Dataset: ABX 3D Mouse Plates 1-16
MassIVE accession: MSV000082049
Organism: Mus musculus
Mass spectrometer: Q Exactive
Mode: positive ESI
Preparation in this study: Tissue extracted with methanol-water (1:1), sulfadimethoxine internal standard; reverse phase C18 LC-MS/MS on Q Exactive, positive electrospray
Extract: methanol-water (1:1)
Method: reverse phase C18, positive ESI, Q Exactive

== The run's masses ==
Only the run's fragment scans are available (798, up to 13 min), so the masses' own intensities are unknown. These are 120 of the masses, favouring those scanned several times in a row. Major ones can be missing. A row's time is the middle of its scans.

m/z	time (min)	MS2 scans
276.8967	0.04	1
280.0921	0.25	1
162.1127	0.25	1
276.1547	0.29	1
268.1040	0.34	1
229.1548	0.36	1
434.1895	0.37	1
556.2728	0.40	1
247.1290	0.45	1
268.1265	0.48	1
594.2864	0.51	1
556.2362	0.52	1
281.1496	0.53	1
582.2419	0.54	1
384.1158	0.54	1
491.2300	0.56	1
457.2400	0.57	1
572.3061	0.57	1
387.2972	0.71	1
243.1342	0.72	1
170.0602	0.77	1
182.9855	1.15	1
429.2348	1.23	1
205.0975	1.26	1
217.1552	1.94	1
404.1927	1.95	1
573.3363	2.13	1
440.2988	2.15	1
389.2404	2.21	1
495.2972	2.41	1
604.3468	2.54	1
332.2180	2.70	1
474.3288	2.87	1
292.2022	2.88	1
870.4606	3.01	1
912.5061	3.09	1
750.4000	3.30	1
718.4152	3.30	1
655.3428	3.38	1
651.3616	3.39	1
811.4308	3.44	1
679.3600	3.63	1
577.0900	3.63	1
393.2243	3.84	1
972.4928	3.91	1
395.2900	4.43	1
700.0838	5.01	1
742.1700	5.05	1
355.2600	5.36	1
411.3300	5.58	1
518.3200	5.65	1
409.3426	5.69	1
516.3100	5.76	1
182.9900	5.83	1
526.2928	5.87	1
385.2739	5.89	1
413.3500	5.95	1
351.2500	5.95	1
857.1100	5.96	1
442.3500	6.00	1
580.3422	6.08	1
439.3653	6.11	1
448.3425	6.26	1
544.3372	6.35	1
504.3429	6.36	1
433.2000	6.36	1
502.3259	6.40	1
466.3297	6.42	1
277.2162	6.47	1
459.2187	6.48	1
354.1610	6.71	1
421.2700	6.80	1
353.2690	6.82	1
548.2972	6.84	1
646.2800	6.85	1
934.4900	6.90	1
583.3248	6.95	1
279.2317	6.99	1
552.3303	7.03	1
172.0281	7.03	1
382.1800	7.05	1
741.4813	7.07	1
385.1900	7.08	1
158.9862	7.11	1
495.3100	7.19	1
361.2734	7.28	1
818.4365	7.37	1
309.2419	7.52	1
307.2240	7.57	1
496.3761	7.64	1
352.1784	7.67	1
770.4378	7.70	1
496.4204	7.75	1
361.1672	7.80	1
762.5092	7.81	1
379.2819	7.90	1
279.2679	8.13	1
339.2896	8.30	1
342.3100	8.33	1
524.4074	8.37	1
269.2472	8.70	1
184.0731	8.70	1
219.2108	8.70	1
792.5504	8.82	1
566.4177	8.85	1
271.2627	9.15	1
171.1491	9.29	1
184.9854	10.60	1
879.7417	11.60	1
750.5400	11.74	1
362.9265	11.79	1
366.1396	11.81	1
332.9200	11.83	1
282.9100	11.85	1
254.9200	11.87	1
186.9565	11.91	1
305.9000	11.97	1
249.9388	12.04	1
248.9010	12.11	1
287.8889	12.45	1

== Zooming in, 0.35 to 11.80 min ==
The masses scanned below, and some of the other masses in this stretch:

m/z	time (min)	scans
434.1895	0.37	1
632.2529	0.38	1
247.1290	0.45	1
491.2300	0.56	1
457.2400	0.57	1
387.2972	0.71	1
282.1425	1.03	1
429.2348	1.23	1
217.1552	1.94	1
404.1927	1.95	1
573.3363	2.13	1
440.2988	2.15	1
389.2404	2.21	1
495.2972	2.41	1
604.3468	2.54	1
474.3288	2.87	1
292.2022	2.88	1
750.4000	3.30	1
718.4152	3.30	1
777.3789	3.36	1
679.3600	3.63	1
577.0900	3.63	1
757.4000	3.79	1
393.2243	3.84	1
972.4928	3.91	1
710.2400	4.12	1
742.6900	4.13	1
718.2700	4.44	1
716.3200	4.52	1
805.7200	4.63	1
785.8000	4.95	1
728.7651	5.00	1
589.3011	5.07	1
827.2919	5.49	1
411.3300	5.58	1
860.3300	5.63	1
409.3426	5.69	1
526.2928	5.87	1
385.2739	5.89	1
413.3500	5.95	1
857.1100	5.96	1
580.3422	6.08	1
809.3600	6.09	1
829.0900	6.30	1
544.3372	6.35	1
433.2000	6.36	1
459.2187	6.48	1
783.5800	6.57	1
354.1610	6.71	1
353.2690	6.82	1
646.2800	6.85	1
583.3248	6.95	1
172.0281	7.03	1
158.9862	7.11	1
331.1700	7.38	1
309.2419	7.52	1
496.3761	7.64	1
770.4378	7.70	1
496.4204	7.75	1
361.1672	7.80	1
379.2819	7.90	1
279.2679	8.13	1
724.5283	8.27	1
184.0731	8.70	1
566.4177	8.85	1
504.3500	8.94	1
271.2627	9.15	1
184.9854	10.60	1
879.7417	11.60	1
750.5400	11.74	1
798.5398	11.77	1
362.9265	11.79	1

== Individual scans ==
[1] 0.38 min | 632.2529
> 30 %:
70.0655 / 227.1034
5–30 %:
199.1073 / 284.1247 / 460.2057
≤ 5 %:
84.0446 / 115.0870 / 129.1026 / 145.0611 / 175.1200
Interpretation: Likely formula C24H37N7O13 ([M+H]+, ion C24H38N7O13+). Class: Polypeptides.
Fragment ions: m/z 70.0655 C4H8N+ | m/z 145.0611 C5H9N2O3+ | m/z 175.1200 C6H15N4O2+ | m/z 199.1073 C9H15N2O3+
Structure candidates for C24H37N7O13 [M+H]+, most likely first: CC(NC(=O)C(CO)NC(=O)CNC(=O)C(CCC(=O)O)NC(=O)C1CCCN1C(=O)C(CC(=O)O)NC(=O)CN)C(=O)O (in silico), p=0.18 | not listed, p=0.82

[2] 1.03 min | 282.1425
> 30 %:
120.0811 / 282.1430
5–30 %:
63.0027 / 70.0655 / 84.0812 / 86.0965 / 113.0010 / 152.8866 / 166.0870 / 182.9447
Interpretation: Likely formula C11H21N3O4 ([M+Na]+, ion C11H21N3NaO4+). Class: Carboxylic acids and derivatives. Another ion of the same compound would help confirm this.
Fragment ions: m/z 70.0655 C4H8N+ | m/z 84.0812 C5H10N+ | m/z 86.0965 C5H12N+ | m/z 120.0811 C8H10N+ | m/z 166.0870 C9H12NO2+ | m/z 282.1430 C11H21N3NaO4+ precursor

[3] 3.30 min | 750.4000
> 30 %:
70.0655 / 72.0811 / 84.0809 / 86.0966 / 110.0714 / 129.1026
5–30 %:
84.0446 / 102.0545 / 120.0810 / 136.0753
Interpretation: Small ions: 129.1026 C6H13N2O+, 120.0810 C8H10N+, 110.0714 C5H8N3+, 102.0545 C4H8NO2+, 86.0966 C5H12N+, 84.0809 C5H10N+, 84.0446 C4H6NO+, 72.0811 C4H10N+, 70.0655 C4H8N+. No formula scored well. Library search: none.

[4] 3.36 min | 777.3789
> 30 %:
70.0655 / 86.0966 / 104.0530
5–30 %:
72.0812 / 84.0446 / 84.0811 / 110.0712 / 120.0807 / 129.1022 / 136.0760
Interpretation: Likely formula C32H56N8O12S ([M+H]+, ion C32H57N8O12S+). This scan alone may not settle the call.
Fragment ions: m/z 70.0655 C4H8N+ | m/z 72.0812 C4H10N+ | m/z 84.0446 C4H6NO+ | m/z 84.0811 C5H10N+ | m/z 86.0966 C5H12N+ | m/z 104.0530 C4H10NS+ | m/z 110.0712 C5H8N3+ | m/z 120.0807 C8H10N+ | m/z 129.1022 C6H13N2O+ | m/z 136.0760 C8H10NO+

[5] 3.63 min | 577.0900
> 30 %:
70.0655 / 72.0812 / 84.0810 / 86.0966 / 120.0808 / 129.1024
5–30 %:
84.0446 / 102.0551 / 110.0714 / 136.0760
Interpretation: Small ions: 136.0760 C8H10NO+, 129.1024 C6H13N2O+, 120.0808 C8H10N+, 110.0714 C5H8N3+, 102.0551 C4H8NO2+, 86.0966 C5H12N+, 84.0810 C5H10N+, 84.0446 C4H6NO+, 72.0812 C4H10N+, 70.0655 C4H8N+. No formula scored well. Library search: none.

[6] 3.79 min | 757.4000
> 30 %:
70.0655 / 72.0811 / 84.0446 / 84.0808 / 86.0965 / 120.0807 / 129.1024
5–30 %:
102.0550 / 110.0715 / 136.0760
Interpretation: Small ions: 136.0760 C8H10NO+, 129.1024 C6H13N2O+, 120.0807 C8H10N+, 102.0550 C4H8NO2+, 86.0965 C5H12N+, 84.0808 C5H10N+, 84.0446 C4H6NO+, 72.0811 C4H10N+, 70.0655 C4H8N+. No formula scored well. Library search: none.

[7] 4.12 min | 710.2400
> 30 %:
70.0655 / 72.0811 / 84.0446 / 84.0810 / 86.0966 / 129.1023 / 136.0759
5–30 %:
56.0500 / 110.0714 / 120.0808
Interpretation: Small ions: 136.0759 C8H10NO+, 120.0808 C8H10N+, 110.0714 C5H8N3+, 86.0966 C5H12N+, 84.0810 C5H10N+, 84.0446 C4H6NO+, 72.0811 C4H10N+, 70.0655 C4H8N+, 56.0500 C3H6N+. No formula scored well. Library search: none.

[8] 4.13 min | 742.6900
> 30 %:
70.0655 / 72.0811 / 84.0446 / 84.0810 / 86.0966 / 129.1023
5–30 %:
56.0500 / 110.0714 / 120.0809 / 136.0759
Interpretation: Small ions: 136.0759 C8H10NO+, 120.0809 C8H10N+, 110.0714 C5H8N3+, 86.0966 C5H12N+, 84.0810 C5H10N+, 84.0446 C4H6NO+, 72.0811 C4H10N+, 70.0655 C4H8N+, 56.0500 C3H6N+. Ranked ion formulas (unconfirmed): C45H92NO6+ 0.40; C52H88NO+ 0.08. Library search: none.

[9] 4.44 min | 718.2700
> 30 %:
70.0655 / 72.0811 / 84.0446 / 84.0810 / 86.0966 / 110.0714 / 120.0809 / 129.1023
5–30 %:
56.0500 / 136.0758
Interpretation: Small ions: 120.0809 C8H10N+, 110.0714 C5H8N3+, 86.0966 C5H12N+, 84.0810 C5H10N+, 84.0446 C4H6NO+, 72.0811 C4H10N+, 70.0655 C4H8N+, 56.0500 C3H6N+. No formula scored well. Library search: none.

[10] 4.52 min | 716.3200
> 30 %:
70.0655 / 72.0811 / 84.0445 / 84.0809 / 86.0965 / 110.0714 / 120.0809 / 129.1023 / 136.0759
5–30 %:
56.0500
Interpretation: Small ions: 136.0759 C8H10NO+, 120.0809 C8H10N+, 110.0714 C5H8N3+, 86.0965 C5H12N+, 84.0809 C5H10N+, 84.0445 C4H6NO+, 72.0811 C4H10N+, 70.0655 C4H8N+, 56.0500 C3H6N+. Ranked ion formulas (unconfirmed): C27H50N5O17+ 0.37. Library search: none.

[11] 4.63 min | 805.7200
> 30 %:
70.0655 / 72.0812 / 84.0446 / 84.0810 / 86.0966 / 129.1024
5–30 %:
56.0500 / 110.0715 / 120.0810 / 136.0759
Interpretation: Small ions: 136.0759 C8H10NO+, 129.1024 C6H13N2O+, 120.0810 C8H10N+, 110.0715 C5H8N3+, 86.0966 C5H12N+, 84.0810 C5H10N+, 84.0446 C4H6NO+, 72.0812 C4H10N+, 70.0655 C4H8N+, 56.0500 C3H6N+. No formula scored well. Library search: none.

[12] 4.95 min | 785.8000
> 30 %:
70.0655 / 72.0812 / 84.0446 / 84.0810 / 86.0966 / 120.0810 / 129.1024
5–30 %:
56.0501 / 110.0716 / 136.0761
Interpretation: Small ions: 136.0761 C8H10NO+, 129.1024 C6H13N2O+, 120.0810 C8H10N+, 86.0966 C5H12N+, 84.0810 C5H10N+, 84.0446 C4H6NO+, 72.0812 C4H10N+, 70.0655 C4H8N+, 56.0501 C3H6N+. No formula scored well. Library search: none.

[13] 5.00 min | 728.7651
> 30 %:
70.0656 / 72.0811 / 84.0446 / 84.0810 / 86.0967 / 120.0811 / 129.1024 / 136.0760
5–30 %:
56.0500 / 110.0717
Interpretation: Small ions: 136.0760 C8H10NO+, 120.0811 C8H10N+, 86.0967 C5H12N+, 84.0810 C5H10N+, 84.0446 C4H6NO+, 72.0811 C4H10N+, 70.0656 C4H8N+, 56.0500 C3H6N+. Ranked ion formulas (unconfirmed): C50H98NO+ 0.74. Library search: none.

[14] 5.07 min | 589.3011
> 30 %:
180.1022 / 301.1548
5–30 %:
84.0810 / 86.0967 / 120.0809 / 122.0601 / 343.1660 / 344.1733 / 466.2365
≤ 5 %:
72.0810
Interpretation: Likely formula C33H40N4O6 ([M+H]+, ion C33H41N4O6+). Class: Tetrapyrroles and derivatives.
Fragment ions: m/z 72.0810 C4H10N+ | m/z 84.0810 C5H10N+ | m/z 86.0967 C5H12N+ | m/z 120.0809 C8H10N+ | m/z 122.0601 C7H8NO+ | m/z 180.1022 C10H14NO2+ | m/z 301.1548 C17H21N2O3+ | m/z 343.1660 C19H23N2O4+
Structure candidates for C33H40N4O6 [M+H]+, most likely first: C=CC1=C(C)C(Cc2[nH]c(Cc3[nH]c(CC4NC(=O)C(C)=C4C=C)c(C)c3CCC(=O)O)c(CCC(=O)O)c2C)NC1=O, p=0.23 | CCC1=C(C)C(=O)NC1=Cc1[nH]c(Cc2[nH]c(C=C3NC(=O)C(C)=C3CC)c(C)c2CCC(=O)O)c(CCC(=O)O)c1C, p=0.03 | C=CC1=C(C)C(Cc2[nH]c(Cc3[nH]c(CC4NC(=O)C(C=C)=C4C)c(C)c3CCC(=O)O)c(CCC(=O)O)c2C)NC1=O (in silico), p=0.03 | not listed, p=0.71

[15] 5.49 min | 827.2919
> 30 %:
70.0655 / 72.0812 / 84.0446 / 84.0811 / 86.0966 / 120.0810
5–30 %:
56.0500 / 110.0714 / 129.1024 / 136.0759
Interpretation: Small ions: 136.0759 C8H10NO+, 129.1024 C6H13N2O+, 120.0810 C8H10N+, 110.0714 C5H8N3+, 86.0966 C5H12N+, 84.0811 C5H10N+, 84.0446 C4H6NO+, 72.0812 C4H10N+, 70.0655 C4H8N+, 56.0500 C3H6N+. No formula scored well. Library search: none.

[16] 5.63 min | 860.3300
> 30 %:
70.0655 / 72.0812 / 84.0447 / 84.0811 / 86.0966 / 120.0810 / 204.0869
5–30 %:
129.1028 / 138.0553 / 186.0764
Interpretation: Small ions: 138.0553 C7H8NO2+, 129.1028 C6H13N2O+, 120.0810 C8H10N+, 86.0966 C5H12N+, 84.0811 C5H10N+, 84.0447 C4H6NO+, 72.0812 C4H10N+, 70.0655 C4H8N+. No formula scored well. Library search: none.

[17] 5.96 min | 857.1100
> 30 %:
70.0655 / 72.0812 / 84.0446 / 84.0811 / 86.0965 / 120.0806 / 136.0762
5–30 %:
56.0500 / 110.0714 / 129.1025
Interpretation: Small ions: 136.0762 C8H10NO+, 129.1025 C6H13N2O+, 120.0806 C8H10N+, 110.0714 C5H8N3+, 86.0965 C5H12N+, 84.0811 C5H10N+, 84.0446 C4H6NO+, 72.0812 C4H10N+, 70.0655 C4H8N+, 56.0500 C3H6N+. No formula scored well. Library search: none.

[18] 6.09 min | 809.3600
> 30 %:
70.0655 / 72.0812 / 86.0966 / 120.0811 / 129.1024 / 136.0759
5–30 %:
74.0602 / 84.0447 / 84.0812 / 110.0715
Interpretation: Small ions: 136.0759 C8H10NO+, 129.1024 C6H13N2O+, 120.0811 C8H10N+, 86.0966 C5H12N+, 84.0812 C5H10N+, 84.0447 C4H6NO+, 74.0602 C3H8NO+, 72.0812 C4H10N+, 70.0655 C4H8N+. No formula scored well. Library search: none.

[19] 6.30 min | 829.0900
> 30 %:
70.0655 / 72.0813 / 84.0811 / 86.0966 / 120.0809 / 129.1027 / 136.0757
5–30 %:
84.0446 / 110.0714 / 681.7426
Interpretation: Small ions: 129.1027 C6H13N2O+, 120.0809 C8H10N+, 110.0714 C5H8N3+, 86.0966 C5H12N+, 84.0811 C5H10N+, 84.0446 C4H6NO+, 72.0813 C4H10N+, 70.0655 C4H8N+. No formula scored well. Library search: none.

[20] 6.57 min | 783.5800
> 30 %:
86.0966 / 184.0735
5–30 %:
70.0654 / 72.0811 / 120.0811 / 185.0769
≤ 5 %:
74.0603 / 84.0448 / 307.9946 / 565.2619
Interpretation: Small ions: 120.0811 C8H10N+, 86.0966 C5H12N+, 72.0811 C4H10N+, 70.0654 C4H8N+. No formula scored well. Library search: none.

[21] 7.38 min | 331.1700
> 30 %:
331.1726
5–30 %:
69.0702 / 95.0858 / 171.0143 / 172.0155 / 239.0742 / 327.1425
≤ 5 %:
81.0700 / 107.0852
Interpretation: Small ions: 107.0852 C8H11+, 95.0858 C7H11+, 81.0700 C6H9+, 69.0702 C5H9+. No formula scored well. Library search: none.

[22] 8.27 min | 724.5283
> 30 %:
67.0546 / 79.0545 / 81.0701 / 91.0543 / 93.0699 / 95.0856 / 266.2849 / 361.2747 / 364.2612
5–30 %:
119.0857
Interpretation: Composition C41H75NO7P+; not identified further. Class: Glycerophospholipids.
Fragment ions: m/z 67.0546 C5H7+ | m/z 79.0545 C6H7+ | m/z 81.0701 C6H9+ | m/z 91.0543 C7H7+ | m/z 93.0699 C7H9+ | m/z 95.0856 C7H11+ | m/z 119.0857 C9H11+ | m/z 266.2849 C18H36N+ | m/z 361.2747 C23H37O3+ | m/z 364.2612 C18H39NO4P+

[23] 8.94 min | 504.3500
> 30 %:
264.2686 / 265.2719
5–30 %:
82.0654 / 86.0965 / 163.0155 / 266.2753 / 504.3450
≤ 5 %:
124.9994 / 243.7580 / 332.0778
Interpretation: Small ions: 86.0965 C5H12N+, 82.0654 C5H8N+. No formula scored well. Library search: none.

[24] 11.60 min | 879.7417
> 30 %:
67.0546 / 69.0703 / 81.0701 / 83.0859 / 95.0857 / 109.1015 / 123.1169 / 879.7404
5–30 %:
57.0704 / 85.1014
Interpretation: Likely formula C55H100O6 ([M+Na]+, ion C55H100NaO6+). Class: Glycerolipids. This scan alone may not settle the call.
Fragment ions: m/z 57.0704 C4H9+ | m/z 67.0546 C5H7+ | m/z 69.0703 C5H9+ | m/z 81.0701 C6H9+ | m/z 83.0859 C6H11+ | m/z 85.1014 C6H13+ | m/z 95.0857 C7H11+ | m/z 109.1015 C8H13+ | m/z 123.1169 C9H15+ | m/z 879.7404 C55H100NaO6+ precursor

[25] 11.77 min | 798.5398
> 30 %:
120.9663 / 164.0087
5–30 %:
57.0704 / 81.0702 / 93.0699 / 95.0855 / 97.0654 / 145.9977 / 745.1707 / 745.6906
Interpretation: Small ions: 97.0654 C6H9O+, 95.0855 C7H11+, 93.0699 C7H9+, 81.0702 C6H9+, 57.0704 C4H9+. No formula scored well. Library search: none.

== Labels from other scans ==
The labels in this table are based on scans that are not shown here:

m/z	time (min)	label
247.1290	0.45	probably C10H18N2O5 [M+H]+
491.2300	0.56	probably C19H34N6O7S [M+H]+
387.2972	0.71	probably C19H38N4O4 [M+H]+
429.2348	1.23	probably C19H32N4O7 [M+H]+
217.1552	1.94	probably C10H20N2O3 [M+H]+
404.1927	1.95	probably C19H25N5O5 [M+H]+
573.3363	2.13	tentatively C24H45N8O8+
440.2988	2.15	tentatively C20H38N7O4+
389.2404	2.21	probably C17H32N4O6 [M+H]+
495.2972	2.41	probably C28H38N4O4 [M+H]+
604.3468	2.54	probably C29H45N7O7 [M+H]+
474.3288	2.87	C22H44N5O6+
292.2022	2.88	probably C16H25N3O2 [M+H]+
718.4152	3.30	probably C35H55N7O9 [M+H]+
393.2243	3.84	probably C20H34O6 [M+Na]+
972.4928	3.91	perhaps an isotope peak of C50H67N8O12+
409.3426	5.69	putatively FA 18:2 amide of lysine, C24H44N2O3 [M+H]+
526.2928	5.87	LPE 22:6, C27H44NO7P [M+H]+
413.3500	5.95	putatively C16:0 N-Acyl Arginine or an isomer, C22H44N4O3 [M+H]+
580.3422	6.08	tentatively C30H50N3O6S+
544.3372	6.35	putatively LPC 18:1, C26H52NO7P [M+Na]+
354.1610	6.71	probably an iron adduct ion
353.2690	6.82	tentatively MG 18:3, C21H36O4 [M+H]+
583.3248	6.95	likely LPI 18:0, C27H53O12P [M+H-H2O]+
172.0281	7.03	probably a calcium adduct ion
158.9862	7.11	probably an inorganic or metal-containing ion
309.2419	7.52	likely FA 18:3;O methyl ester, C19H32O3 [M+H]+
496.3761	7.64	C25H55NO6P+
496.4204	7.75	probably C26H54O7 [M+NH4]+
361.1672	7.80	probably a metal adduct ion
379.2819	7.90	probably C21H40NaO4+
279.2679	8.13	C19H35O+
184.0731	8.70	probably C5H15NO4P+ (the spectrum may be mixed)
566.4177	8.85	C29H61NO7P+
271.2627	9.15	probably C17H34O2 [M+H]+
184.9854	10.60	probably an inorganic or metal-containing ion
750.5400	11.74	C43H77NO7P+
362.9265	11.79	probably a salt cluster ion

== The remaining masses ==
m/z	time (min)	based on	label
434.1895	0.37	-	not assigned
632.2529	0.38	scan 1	probably C24H37N7O13 [M+H]+
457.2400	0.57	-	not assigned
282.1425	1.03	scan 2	probably C11H21N3O4 [M+Na]+
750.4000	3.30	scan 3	not assigned
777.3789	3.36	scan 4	probably C32H56N8O12S [M+H]+
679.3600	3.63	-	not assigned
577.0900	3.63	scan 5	not assigned
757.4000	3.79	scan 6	not assigned
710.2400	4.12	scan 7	not assigned
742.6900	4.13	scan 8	not assigned
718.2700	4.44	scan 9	not assigned
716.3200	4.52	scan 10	not assigned
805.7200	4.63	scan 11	not assigned
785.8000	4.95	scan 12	not assigned
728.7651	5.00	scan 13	not assigned
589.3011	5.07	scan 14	probably C33H40N4O6 [M+H]+
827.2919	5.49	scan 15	not assigned
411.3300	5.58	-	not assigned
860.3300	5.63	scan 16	not assigned
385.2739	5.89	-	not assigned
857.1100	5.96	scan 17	not assigned
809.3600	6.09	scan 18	not assigned
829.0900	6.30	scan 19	not assigned
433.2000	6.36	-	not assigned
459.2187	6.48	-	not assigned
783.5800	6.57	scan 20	not assigned
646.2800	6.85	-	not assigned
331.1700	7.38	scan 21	not assigned
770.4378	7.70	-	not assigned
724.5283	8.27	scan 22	C41H75NO7P+
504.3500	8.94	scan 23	not assigned
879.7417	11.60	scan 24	probably C55H100O6 [M+Na]+
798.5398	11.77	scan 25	not assigned